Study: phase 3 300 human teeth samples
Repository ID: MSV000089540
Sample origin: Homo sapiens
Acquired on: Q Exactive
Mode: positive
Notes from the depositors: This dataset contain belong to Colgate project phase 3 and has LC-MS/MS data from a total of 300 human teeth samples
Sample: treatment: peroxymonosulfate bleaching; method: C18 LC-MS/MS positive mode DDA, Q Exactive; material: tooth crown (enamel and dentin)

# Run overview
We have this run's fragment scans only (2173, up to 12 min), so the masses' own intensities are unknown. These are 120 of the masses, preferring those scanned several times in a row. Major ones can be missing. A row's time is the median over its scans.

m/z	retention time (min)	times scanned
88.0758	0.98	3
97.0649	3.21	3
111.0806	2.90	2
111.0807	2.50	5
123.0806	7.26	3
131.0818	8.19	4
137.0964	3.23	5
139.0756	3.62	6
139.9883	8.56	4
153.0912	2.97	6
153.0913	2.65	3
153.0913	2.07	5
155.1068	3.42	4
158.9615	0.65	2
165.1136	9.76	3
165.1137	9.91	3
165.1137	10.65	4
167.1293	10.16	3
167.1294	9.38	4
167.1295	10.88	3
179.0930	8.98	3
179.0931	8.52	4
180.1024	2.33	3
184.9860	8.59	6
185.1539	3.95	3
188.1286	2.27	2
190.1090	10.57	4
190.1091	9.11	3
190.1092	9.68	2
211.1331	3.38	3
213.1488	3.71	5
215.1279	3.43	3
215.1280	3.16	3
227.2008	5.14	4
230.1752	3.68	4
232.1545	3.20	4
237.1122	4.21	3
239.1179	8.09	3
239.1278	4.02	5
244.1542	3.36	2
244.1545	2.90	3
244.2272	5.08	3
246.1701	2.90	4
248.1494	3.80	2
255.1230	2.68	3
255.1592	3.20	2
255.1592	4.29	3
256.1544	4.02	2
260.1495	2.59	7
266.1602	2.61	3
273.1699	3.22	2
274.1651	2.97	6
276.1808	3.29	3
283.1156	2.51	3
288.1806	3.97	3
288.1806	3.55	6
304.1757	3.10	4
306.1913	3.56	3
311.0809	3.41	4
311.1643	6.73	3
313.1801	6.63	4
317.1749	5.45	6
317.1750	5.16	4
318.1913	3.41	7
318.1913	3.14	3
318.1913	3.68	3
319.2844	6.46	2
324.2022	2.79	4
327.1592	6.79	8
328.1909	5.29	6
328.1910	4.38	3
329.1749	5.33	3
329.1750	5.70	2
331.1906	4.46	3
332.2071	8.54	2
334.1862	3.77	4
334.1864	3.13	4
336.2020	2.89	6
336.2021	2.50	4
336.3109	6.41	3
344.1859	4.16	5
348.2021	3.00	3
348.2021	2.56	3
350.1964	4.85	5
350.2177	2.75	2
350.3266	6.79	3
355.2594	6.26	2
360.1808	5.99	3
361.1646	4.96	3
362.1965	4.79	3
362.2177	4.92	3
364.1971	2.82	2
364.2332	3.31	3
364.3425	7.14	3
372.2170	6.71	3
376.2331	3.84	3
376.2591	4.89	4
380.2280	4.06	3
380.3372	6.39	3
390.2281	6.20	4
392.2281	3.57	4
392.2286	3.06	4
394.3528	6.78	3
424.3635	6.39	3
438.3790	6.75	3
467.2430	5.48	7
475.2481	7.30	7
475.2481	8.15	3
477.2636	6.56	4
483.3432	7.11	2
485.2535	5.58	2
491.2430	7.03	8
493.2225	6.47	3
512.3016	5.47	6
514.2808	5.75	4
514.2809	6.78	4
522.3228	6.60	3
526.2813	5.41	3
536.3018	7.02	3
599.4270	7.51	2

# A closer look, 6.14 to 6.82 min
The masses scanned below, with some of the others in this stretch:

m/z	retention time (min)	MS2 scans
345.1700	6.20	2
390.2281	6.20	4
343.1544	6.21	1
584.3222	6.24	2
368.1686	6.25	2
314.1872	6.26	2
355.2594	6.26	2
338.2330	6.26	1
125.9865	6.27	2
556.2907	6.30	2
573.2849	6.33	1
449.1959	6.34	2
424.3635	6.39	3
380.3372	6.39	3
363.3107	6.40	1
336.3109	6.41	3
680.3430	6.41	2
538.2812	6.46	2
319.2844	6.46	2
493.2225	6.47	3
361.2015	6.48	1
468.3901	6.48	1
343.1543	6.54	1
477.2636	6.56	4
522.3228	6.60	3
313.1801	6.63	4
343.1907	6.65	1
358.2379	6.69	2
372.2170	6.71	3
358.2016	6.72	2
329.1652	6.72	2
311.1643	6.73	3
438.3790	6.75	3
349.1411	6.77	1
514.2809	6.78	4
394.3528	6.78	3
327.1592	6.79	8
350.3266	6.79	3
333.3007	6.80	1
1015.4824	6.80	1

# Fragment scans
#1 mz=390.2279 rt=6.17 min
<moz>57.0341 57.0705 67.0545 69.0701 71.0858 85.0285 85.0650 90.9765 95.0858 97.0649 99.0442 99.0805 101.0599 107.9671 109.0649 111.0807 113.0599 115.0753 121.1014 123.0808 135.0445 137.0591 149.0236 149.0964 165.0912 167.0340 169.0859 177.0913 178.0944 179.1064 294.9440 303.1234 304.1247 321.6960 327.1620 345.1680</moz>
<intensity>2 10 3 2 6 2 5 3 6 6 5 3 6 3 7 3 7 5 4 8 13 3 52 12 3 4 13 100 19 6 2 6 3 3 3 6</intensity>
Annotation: Tentative composition C22H32NO5+.
Fragment ions:
  57.0705 C4H9+
  71.0858 C5H11+
  85.0650 C5H9O+
  95.0858 C7H11+
  97.0649 C6H9O+
  99.0442 C5H7O2+
  101.0599 C5H9O2+
  109.0649 C7H9O+
  113.0599 C6H9O2+
  115.0753 C6H11O2+
  121.1014 C9H13+
  135.0445 C8H7O2+
  149.0236 C8H5O3+
  149.0964 C10H13O+
  167.0340 C8H7O4+
  169.0859 C9H13O3+
  177.0913 C11H13O2+
  179.1064 C11H15O2+
  303.1234 C17H19O5+ (loss of C5H13N)
Ranked candidates for C22H28O5 [M+NH4]+:
  14% Pyrethrin II, C=CC=CCC1=C(C)C(OC(=O)C2C(C=C(C)C(=O)OC)C2(C)C)CC1=O
  86% not listed

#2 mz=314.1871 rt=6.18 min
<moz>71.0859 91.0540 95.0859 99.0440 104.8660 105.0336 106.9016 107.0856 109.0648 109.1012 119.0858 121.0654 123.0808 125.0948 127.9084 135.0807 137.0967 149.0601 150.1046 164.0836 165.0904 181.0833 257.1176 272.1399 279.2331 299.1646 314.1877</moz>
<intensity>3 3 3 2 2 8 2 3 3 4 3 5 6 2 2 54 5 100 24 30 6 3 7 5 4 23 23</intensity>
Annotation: Tentative formulas, best first: C18H24N3O2+ 0.59. If right, neutral C18H23N3O2, [M+H]+. Under C18H24N3O2+: peaks explained: 272.1399 C15H18N3O2+, 165.0904 C10H13O2+, 149.0601 C9H9O2+, 137.0967 C9H13O+, 135.0807 C9H11O+, 121.0654 C8H9O+, 109.1012 C8H13+, 105.0336 C7H5O+. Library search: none.

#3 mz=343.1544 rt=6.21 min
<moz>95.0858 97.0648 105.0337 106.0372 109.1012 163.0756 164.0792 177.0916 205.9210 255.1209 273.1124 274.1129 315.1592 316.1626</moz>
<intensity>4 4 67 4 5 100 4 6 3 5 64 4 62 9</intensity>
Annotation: Ion formula C20H23O5+; adduct and structure open.
Fragment ions:
  95.0858 C7H11+
  105.0337 C7H5O+
  109.1012 C8H13+
  163.0756 C10H11O2+ (loss of C10H12O3)
  177.0916 C11H13O2+ (loss of C9H10O3)
  273.1124 C16H17O4+ (loss of C4H6O)
  315.1592 C19H23O4+ (loss of CO)

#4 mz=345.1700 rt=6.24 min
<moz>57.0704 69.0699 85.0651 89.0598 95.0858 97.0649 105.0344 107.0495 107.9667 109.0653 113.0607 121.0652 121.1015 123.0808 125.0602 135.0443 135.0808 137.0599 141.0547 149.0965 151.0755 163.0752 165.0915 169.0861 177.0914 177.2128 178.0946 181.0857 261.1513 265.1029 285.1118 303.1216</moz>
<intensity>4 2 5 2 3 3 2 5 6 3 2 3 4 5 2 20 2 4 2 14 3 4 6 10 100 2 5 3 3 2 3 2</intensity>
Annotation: Ion C20H25O5+, likely [M+H]+ of C20H24O5; structure open.
Fragment ions:
  85.0651 C5H9O+
  107.0495 C7H7O+
  121.1015 C9H13+
  135.0443 C8H7O2+
  149.0965 C10H13O+ (loss of C10H12O4)
  165.0915 C10H13O2+ (loss of C10H12O3)
  169.0861 C9H13O3+ (loss of C11H12O2)
  177.0914 C11H13O2+ (loss of C9H12O3)

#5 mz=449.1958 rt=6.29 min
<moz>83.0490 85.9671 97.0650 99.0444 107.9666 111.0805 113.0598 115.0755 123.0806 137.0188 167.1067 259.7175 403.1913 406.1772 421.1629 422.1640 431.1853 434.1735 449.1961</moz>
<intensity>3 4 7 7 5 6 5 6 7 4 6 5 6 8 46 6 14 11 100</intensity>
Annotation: Neutral losses: H2O to 431.1853, CH2O2 to 403.1913. By mass alone: 115.0755 C6H11O2+, 113.0598 C6H9O2+, 111.0805 C7H11O+, 99.0444 C5H7O2+, 97.0650 C6H9O+. Tentative formulas, best first: C19H33N2O8S+ 0.45. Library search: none.

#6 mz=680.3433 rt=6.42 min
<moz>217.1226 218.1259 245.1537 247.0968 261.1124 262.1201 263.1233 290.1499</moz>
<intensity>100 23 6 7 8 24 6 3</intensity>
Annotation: Tentative composition C38H50NO10+. This scan alone may not settle the call.
Fragment ions:
  217.1226 C14H17O2+
  245.1537 C16H21O2+
  247.0968 C14H15O4+
  261.1124 C15H17O4+
  262.1201 C15H18O4+•

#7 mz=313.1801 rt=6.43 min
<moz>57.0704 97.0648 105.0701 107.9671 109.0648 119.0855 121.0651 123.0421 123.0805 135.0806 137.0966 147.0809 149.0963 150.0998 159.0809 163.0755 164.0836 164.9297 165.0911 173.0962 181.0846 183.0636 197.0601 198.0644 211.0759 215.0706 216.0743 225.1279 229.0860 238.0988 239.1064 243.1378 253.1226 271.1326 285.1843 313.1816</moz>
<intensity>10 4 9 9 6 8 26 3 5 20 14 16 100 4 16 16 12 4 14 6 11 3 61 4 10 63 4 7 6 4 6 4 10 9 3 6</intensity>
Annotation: Ion formula C20H25O3+; adduct and structure open.
Fragment ions:
  57.0704 C4H9+
  105.0701 C8H9+
  109.0648 C7H9O+
  119.0855 C9H11+ (loss of C11H14O3)
  121.0651 C8H9O+ (loss of C12H16O2)
  135.0806 C9H11O+ (loss of C11H14O2)
  137.0966 C9H13O+ (loss of C11H12O2)
  147.0809 C10H11O+ (loss of C10H14O2)
  149.0963 C10H13O+ (loss of C10H12O2)
  159.0809 C11H11O+ (loss of C9H14O2)
  163.0755 C10H11O2+ (loss of C10H14O)
  164.0836 C10H12O2+•
  165.0911 C10H13O2+ (loss of C10H12O)
  173.0962 C12H13O+ (loss of C8H12O2)
  197.0601 C13H9O2+ (loss of C7H16O)
  211.0759 C14H11O2+ (loss of C6H14O)
  215.0706 C13H11O3+ (loss of C7H14)
  225.1279 C16H17O+ (loss of C4H8O2)
  229.0860 C14H13O3+ (loss of C6H12)
  239.1064 C16H15O2+ (loss of C4H10O)
  253.1226 C17H17O2+ (loss of C3H8O)
  271.1326 C17H19O3+ (loss of C3H6)
  313.1816 precursor

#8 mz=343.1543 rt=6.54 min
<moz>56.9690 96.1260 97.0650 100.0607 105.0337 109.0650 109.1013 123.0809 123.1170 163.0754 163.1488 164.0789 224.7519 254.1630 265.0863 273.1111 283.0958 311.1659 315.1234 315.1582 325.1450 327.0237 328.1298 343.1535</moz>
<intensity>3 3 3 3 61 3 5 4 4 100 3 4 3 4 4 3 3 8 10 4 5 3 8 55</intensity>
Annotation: Ion formula C20H23O5+; adduct and structure open. Class: Benzene and substituted derivatives.
Fragment ions:
  105.0337 C7H5O+
  109.1013 C8H13+
  163.0754 C10H11O2+ (loss of C10H12O3)
  265.0863 C17H13O3+
  315.1234 C18H19O5+ (loss of C2H4)
  315.1582 C19H23O4+ (loss of CO)
  325.1450 C20H21O4+ (loss of H2O)
  343.1535 precursor

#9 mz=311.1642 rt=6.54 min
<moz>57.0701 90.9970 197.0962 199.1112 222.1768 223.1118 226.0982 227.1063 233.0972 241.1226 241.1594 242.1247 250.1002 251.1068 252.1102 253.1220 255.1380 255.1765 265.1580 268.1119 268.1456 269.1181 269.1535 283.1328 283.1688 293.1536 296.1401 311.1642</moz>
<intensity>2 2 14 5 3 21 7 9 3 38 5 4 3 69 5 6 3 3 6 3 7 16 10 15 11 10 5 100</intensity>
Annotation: Ion formula C20H23O3+; adduct and structure open.
Fragment ions:
  197.0962 C14H13O+ (loss of C6H10O2)
  199.1112 C14H15O+ (loss of C6H8O2)
  223.1118 C16H15O+ (loss of C4H8O2)
  227.1063 C15H15O2+ (loss of C5H8O)
  233.0972 C17H13O+
  241.1226 C16H17O2+ (loss of C4H6O)
  241.1594 C17H21O+ (loss of C3H2O2)
  251.1068 C17H15O2+ (loss of C3H8O)
  253.1220 C17H17O2+ (loss of C3H6O)
  255.1380 C17H19O2+ (loss of C3H4O)
  265.1580 C19H21O+ (loss of CH2O2)
  268.1456 C18H20O2+•
  269.1181 C17H17O3+ (loss of C3H6)
  269.1535 C18H21O2+ (loss of C2H2O)
  283.1328 C18H19O3+ (loss of C2H4)
  283.1688 C19H23O2+ (loss of CO)
  293.1536 C20H21O2+ (loss of H2O)
  311.1642 precursor

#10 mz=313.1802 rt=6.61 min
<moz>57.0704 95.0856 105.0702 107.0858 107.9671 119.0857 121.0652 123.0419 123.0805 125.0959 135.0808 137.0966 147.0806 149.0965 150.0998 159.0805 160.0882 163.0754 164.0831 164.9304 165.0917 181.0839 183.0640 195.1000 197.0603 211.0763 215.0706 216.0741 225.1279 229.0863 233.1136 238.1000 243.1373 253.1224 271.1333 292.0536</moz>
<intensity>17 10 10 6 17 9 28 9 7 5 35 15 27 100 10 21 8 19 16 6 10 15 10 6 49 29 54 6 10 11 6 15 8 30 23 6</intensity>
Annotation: Ion formula C20H25O3+; adduct and structure open.
Fragment ions:
  57.0704 C4H9+
  95.0856 C7H11+
  105.0702 C8H9+
  107.0858 C8H11+
  119.0857 C9H11+ (loss of C11H14O3)
  121.0652 C8H9O+ (loss of C12H16O2)
  125.0959 C8H13O+ (loss of C12H12O2)
  135.0808 C9H11O+ (loss of C11H14O2)
  137.0966 C9H13O+ (loss of C11H12O2)
  147.0806 C10H11O+ (loss of C10H14O2)
  149.0965 C10H13O+ (loss of C10H12O2)
  159.0805 C11H11O+ (loss of C9H14O2)
  163.0754 C10H11O2+ (loss of C10H14O)
  164.0831 C10H12O2+•
  165.0917 C10H13O2+ (loss of C10H12O)
  197.0603 C13H9O2+ (loss of C7H16O)
  211.0763 C14H11O2+ (loss of C6H14O)
  215.0706 C13H11O3+ (loss of C7H14)
  225.1279 C16H17O+ (loss of C4H8O2)
  229.0863 C14H13O3+ (loss of C6H12)
  238.1000 C16H14O2+•
  253.1224 C17H17O2+ (loss of C3H8O)
  271.1333 C17H19O3+ (loss of C3H6)

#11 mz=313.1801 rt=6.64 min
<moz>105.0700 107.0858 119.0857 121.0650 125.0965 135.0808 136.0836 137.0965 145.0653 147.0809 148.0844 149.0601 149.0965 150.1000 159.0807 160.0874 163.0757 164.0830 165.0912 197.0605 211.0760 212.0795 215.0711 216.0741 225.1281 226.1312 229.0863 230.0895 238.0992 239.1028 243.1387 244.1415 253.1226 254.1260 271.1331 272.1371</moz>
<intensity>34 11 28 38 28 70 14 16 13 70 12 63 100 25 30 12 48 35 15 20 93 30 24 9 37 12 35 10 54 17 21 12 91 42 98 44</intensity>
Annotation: Ion C20H25O3+, likely [M+H]+ of C20H24O3; structure open.
Fragment ions:
  105.0700 C8H9+
  107.0858 C8H11+
  119.0857 C9H11+ (loss of C11H14O3)
  121.0650 C8H9O+ (loss of C12H16O2)
  125.0965 C8H13O+ (loss of C12H12O2)
  135.0808 C9H11O+ (loss of C11H14O2)
  137.0965 C9H13O+ (loss of C11H12O2)
  145.0653 C10H9O+ (loss of C10H16O2)
  147.0809 C10H11O+ (loss of C10H14O2)
  149.0601 C9H9O2+ (loss of C11H16O)
  149.0965 C10H13O+ (loss of C10H12O2)
  159.0807 C11H11O+ (loss of C9H14O2)
  163.0757 C10H11O2+ (loss of C10H14O)
  164.0830 C10H12O2+•
  165.0912 C10H13O2+ (loss of C10H12O)
  197.0605 C13H9O2+ (loss of C7H16O)
  211.0760 C14H11O2+ (loss of C6H14O)
  215.0711 C13H11O3+ (loss of C7H14)
  225.1281 C16H17O+ (loss of C4H8O2)
  229.0863 C14H13O3+ (loss of C6H12)
  238.0992 C16H14O2+•
  243.1387 C16H19O2+ (loss of C4H6O)
  253.1226 C17H17O2+ (loss of C3H8O)
  271.1331 C17H19O3+ (loss of C3H6)

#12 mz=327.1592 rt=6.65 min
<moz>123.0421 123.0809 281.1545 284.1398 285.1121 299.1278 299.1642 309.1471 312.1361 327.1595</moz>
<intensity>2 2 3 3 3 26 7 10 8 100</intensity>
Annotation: Ion C20H23O4+, likely [M+H]+ of C20H22O4; structure open.
Fragment ions:
  281.1545 C19H21O2+ (loss of CH2O2)
  285.1121 C17H17O4+ (loss of C3H6)
  299.1278 C18H19O4+ (loss of C2H4)
  299.1642 C19H23O3+ (loss of CO)
  312.1361 C19H20O4+•
  327.1595 precursor
Ranked candidates for C20H22O4 [M+H]+:
  11% Uncinatone, CC1=C(C)C2=CC(=O)c3c(O)c4c(c(O)c3C2(C)CC1)OC(C)C4
  89% not listed

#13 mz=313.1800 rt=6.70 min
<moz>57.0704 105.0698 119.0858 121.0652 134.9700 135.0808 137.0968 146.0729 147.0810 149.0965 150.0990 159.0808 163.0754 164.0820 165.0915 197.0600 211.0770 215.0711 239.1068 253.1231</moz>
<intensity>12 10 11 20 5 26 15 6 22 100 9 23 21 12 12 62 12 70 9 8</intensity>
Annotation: Ion C20H25O3+, likely [M+H]+ of C20H24O3; structure open.
Fragment ions:
  57.0704 C4H9+
  105.0698 C8H9+
  119.0858 C9H11+ (loss of C11H14O3)
  121.0652 C8H9O+ (loss of C12H16O2)
  135.0808 C9H11O+ (loss of C11H14O2)
  137.0968 C9H13O+ (loss of C11H12O2)
  147.0810 C10H11O+ (loss of C10H14O2)
  149.0965 C10H13O+ (loss of C10H12O2)
  159.0808 C11H11O+ (loss of C9H14O2)
  163.0754 C10H11O2+ (loss of C10H14O)
  165.0915 C10H13O2+ (loss of C10H12O)
  197.0600 C13H9O2+ (loss of C7H16O)
  215.0711 C13H11O3+ (loss of C7H14)
  239.1068 C16H15O2+ (loss of C4H10O)
  253.1231 C17H17O2+ (loss of C3H8O)

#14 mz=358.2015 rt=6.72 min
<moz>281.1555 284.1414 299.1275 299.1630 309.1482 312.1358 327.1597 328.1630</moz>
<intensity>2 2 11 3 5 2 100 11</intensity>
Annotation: Tentative composition C21H28NO4+.
Fragment ions:
  299.1275 C18H19O4+ (loss of C3H9N)
  309.1482 C20H21O3+
  327.1597 C20H23O4+ (loss of CH5N)

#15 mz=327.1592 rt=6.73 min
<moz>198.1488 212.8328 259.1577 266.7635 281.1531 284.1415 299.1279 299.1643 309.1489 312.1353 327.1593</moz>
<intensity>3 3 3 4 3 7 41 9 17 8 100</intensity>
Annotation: Ion formula C20H23O4+; adduct and structure open.
Fragment ions:
  281.1531 C19H21O2+ (loss of CH2O2)
  284.1415 C18H20O3+•
  299.1279 C18H19O4+ (loss of C2H4)
  299.1643 C19H23O3+ (loss of CO)
  309.1489 C20H21O3+ (loss of H2O)
  312.1353 C19H20O4+•
  327.1593 precursor

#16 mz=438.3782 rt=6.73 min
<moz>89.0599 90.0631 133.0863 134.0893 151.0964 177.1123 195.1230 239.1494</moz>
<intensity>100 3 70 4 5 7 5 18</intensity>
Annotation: Ion C23H52NO6+, likely [M+NH4]+ of C23H48O6; structure open. Class: Organooxygen compounds.
Fragment ions:
  151.0964 C6H15O4+
  195.1230 C8H19O5+
  239.1494 C10H23O6+ (loss of C13H29N)
Ranked candidates for C23H48O6 [M+NH4]+:
  13% 2-[2-[2-[2-(2-tridecoxyethoxy)ethoxy]ethoxy]ethoxy]ethanol, CCCCCCCCCCCCCOCCOCCOCCOCCOCCO
  8% CCCCCCCCCCCC(C)OCCOCCOCCOCCOCCO (in silico)
  3% CCCCCCCC(CCCCC)OCCOCCOCCOCCOCCO
  76% not listed

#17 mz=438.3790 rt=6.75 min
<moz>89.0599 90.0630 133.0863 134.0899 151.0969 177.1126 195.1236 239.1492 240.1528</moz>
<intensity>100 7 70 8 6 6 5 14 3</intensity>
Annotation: Ion C23H52NO6+, likely [M+NH4]+ of C23H48O6; structure open. Class: Organooxygen compounds.
Fragment ions:
  151.0969 C6H15O4+
  195.1236 C8H19O5+
  239.1492 C10H23O6+ (loss of C13H29N)
Ranked candidates for C23H48O6 [M+NH4]+:
  13% 2-[2-[2-[2-(2-tridecoxyethoxy)ethoxy]ethoxy]ethoxy]ethanol, CCCCCCCCCCCCCOCCOCCOCCOCCOCCO
  8% CCCCCCCCCCCC(C)OCCOCCOCCOCCOCCO (in silico)
  3% CCCCCCCC(CCCCC)OCCOCCOCCOCCOCCO
  76% not listed

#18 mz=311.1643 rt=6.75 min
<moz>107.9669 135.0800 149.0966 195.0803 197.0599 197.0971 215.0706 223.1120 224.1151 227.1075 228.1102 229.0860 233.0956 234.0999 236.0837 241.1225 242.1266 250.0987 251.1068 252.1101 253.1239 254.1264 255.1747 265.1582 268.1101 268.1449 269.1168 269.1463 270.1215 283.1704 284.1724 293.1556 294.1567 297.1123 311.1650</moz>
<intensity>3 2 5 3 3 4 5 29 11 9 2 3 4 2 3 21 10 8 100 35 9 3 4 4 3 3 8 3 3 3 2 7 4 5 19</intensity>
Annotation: Ion C20H23O3+, likely [M+H]+ of C20H22O3; structure open.
Fragment ions:
  149.0966 C10H13O+ (loss of C10H10O2)
  215.0706 C13H11O3+ (loss of C7H12)
  223.1120 C16H15O+ (loss of C4H8O2)
  227.1075 C15H15O2+ (loss of C5H8O)
  233.0956 C17H13O+
  241.1225 C16H17O2+ (loss of C4H6O)
  251.1068 C17H15O2+ (loss of C3H8O)
  253.1239 C17H17O2+ (loss of C3H6O)
  265.1582 C19H21O+ (loss of CH2O2)
  269.1168 C17H17O3+ (loss of C3H6)
  293.1556 C20H21O2+ (loss of H2O)
  311.1650 precursor

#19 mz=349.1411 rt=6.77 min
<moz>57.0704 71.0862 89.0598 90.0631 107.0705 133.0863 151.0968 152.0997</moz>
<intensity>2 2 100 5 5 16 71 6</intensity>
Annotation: Elutes with scan 12, and together they fit one molecule, C20H22O4, as [M+H]+ there and [M+Na]+ here. So this ion is probably C20H22NaO4+.
Fragment ions:
  107.0705 C4H11O3+
  151.0968 C6H15O4+ (loss of C14H7Na)

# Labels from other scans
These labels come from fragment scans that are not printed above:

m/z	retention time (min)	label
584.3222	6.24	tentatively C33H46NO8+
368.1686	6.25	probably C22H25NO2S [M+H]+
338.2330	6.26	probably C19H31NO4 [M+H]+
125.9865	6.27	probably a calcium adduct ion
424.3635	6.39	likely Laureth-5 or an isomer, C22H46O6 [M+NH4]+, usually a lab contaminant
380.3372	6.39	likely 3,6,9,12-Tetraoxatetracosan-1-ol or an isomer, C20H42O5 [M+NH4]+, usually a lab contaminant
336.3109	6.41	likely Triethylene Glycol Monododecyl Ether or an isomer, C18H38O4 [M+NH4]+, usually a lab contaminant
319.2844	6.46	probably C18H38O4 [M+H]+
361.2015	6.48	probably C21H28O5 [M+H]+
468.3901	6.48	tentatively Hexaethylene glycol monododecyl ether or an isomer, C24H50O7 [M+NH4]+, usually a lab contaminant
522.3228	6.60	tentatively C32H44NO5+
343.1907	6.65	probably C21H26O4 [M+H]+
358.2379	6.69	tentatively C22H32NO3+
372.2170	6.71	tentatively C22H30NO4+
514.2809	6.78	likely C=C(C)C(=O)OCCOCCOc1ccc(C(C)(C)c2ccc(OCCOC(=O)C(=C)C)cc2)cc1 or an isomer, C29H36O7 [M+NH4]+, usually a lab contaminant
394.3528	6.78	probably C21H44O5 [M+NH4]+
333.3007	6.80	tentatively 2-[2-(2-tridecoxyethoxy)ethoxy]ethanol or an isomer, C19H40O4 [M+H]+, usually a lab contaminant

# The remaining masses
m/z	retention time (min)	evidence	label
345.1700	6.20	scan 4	probably C20H24O5 [M+H]+
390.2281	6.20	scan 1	tentatively C22H32NO5+
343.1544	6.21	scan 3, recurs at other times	C20H23O5+ (perhaps background, or a peak's tail)
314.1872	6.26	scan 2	unknown
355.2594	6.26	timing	probably [M+NH4]+ of the molecule that gives 338.2330 (C19H31NO4)
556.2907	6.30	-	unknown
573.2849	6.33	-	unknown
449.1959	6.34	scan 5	unknown
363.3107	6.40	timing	probably [M+H]+ of the molecule that gives 380.3372 (likely 3,6,9,12-Tetraoxatetracosan-1-ol or an isomer), usually a lab contaminant
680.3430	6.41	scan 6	tentatively C38H50NO10+
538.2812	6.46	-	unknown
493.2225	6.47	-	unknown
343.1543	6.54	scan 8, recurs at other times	C20H23O5+ (perhaps background, or a peak's tail)
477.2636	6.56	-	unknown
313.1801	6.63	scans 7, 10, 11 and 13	probably C20H24O3 [M+H]+
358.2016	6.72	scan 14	tentatively C21H28NO4+
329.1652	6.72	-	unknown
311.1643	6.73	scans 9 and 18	probably C20H22O3 [M+H]+
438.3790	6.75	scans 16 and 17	probably C23H48O6 [M+NH4]+
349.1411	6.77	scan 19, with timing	probably [M+Na]+ of the molecule that gives 327.1592 (C20H22O4)
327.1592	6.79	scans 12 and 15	probably C20H22O4 [M+H]+
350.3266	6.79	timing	probably [M+NH4]+ of the molecule that gives 333.3007 (tentatively 2-[2-(2-tridecoxyethoxy)ethoxy]ethanol or an isomer), usually a lab contaminant
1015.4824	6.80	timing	probably [2M+Na]+ of the molecule that gives 514.2809 (C29H36O7), usually a lab contaminant

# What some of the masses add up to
- At 6.26 min, 2 masses probably come from one molecule, C19H31NO4: 338.2330 [M+H]+ and 355.2594 [M+NH4]+.
- At 6.39 min, 2 masses probably come from one molecule, likely 3,6,9,12-Tetraoxatetracosan-1-ol or an isomer (C20H42O5), usually a lab contaminant: 380.3372 [M+NH4]+ and 363.3107 [M+H]+.
- At 6.78 min, 2 masses probably come from one molecule, likely C=C(C)C(=O)OCCOCCOc1ccc(C(C)(C)c2ccc(OCCOC(=O)C(=C)C)cc2)cc1 or an isomer (C29H36O7), usually a lab contaminant: 514.2809 [M+NH4]+ and 1015.4824 [2M+Na]+.
- At 6.79 min, 2 masses probably come from one molecule, C20H22O4: 327.1592 [M+H]+ and 349.1411 [M+Na]+.
- At 6.80 min, 2 masses probably come from one molecule, tentatively 2-[2-(2-tridecoxyethoxy)ethoxy]ethanol or an isomer (C19H40O4), usually a lab contaminant: 333.3007 [M+H]+ and 350.3266 [M+NH4]+.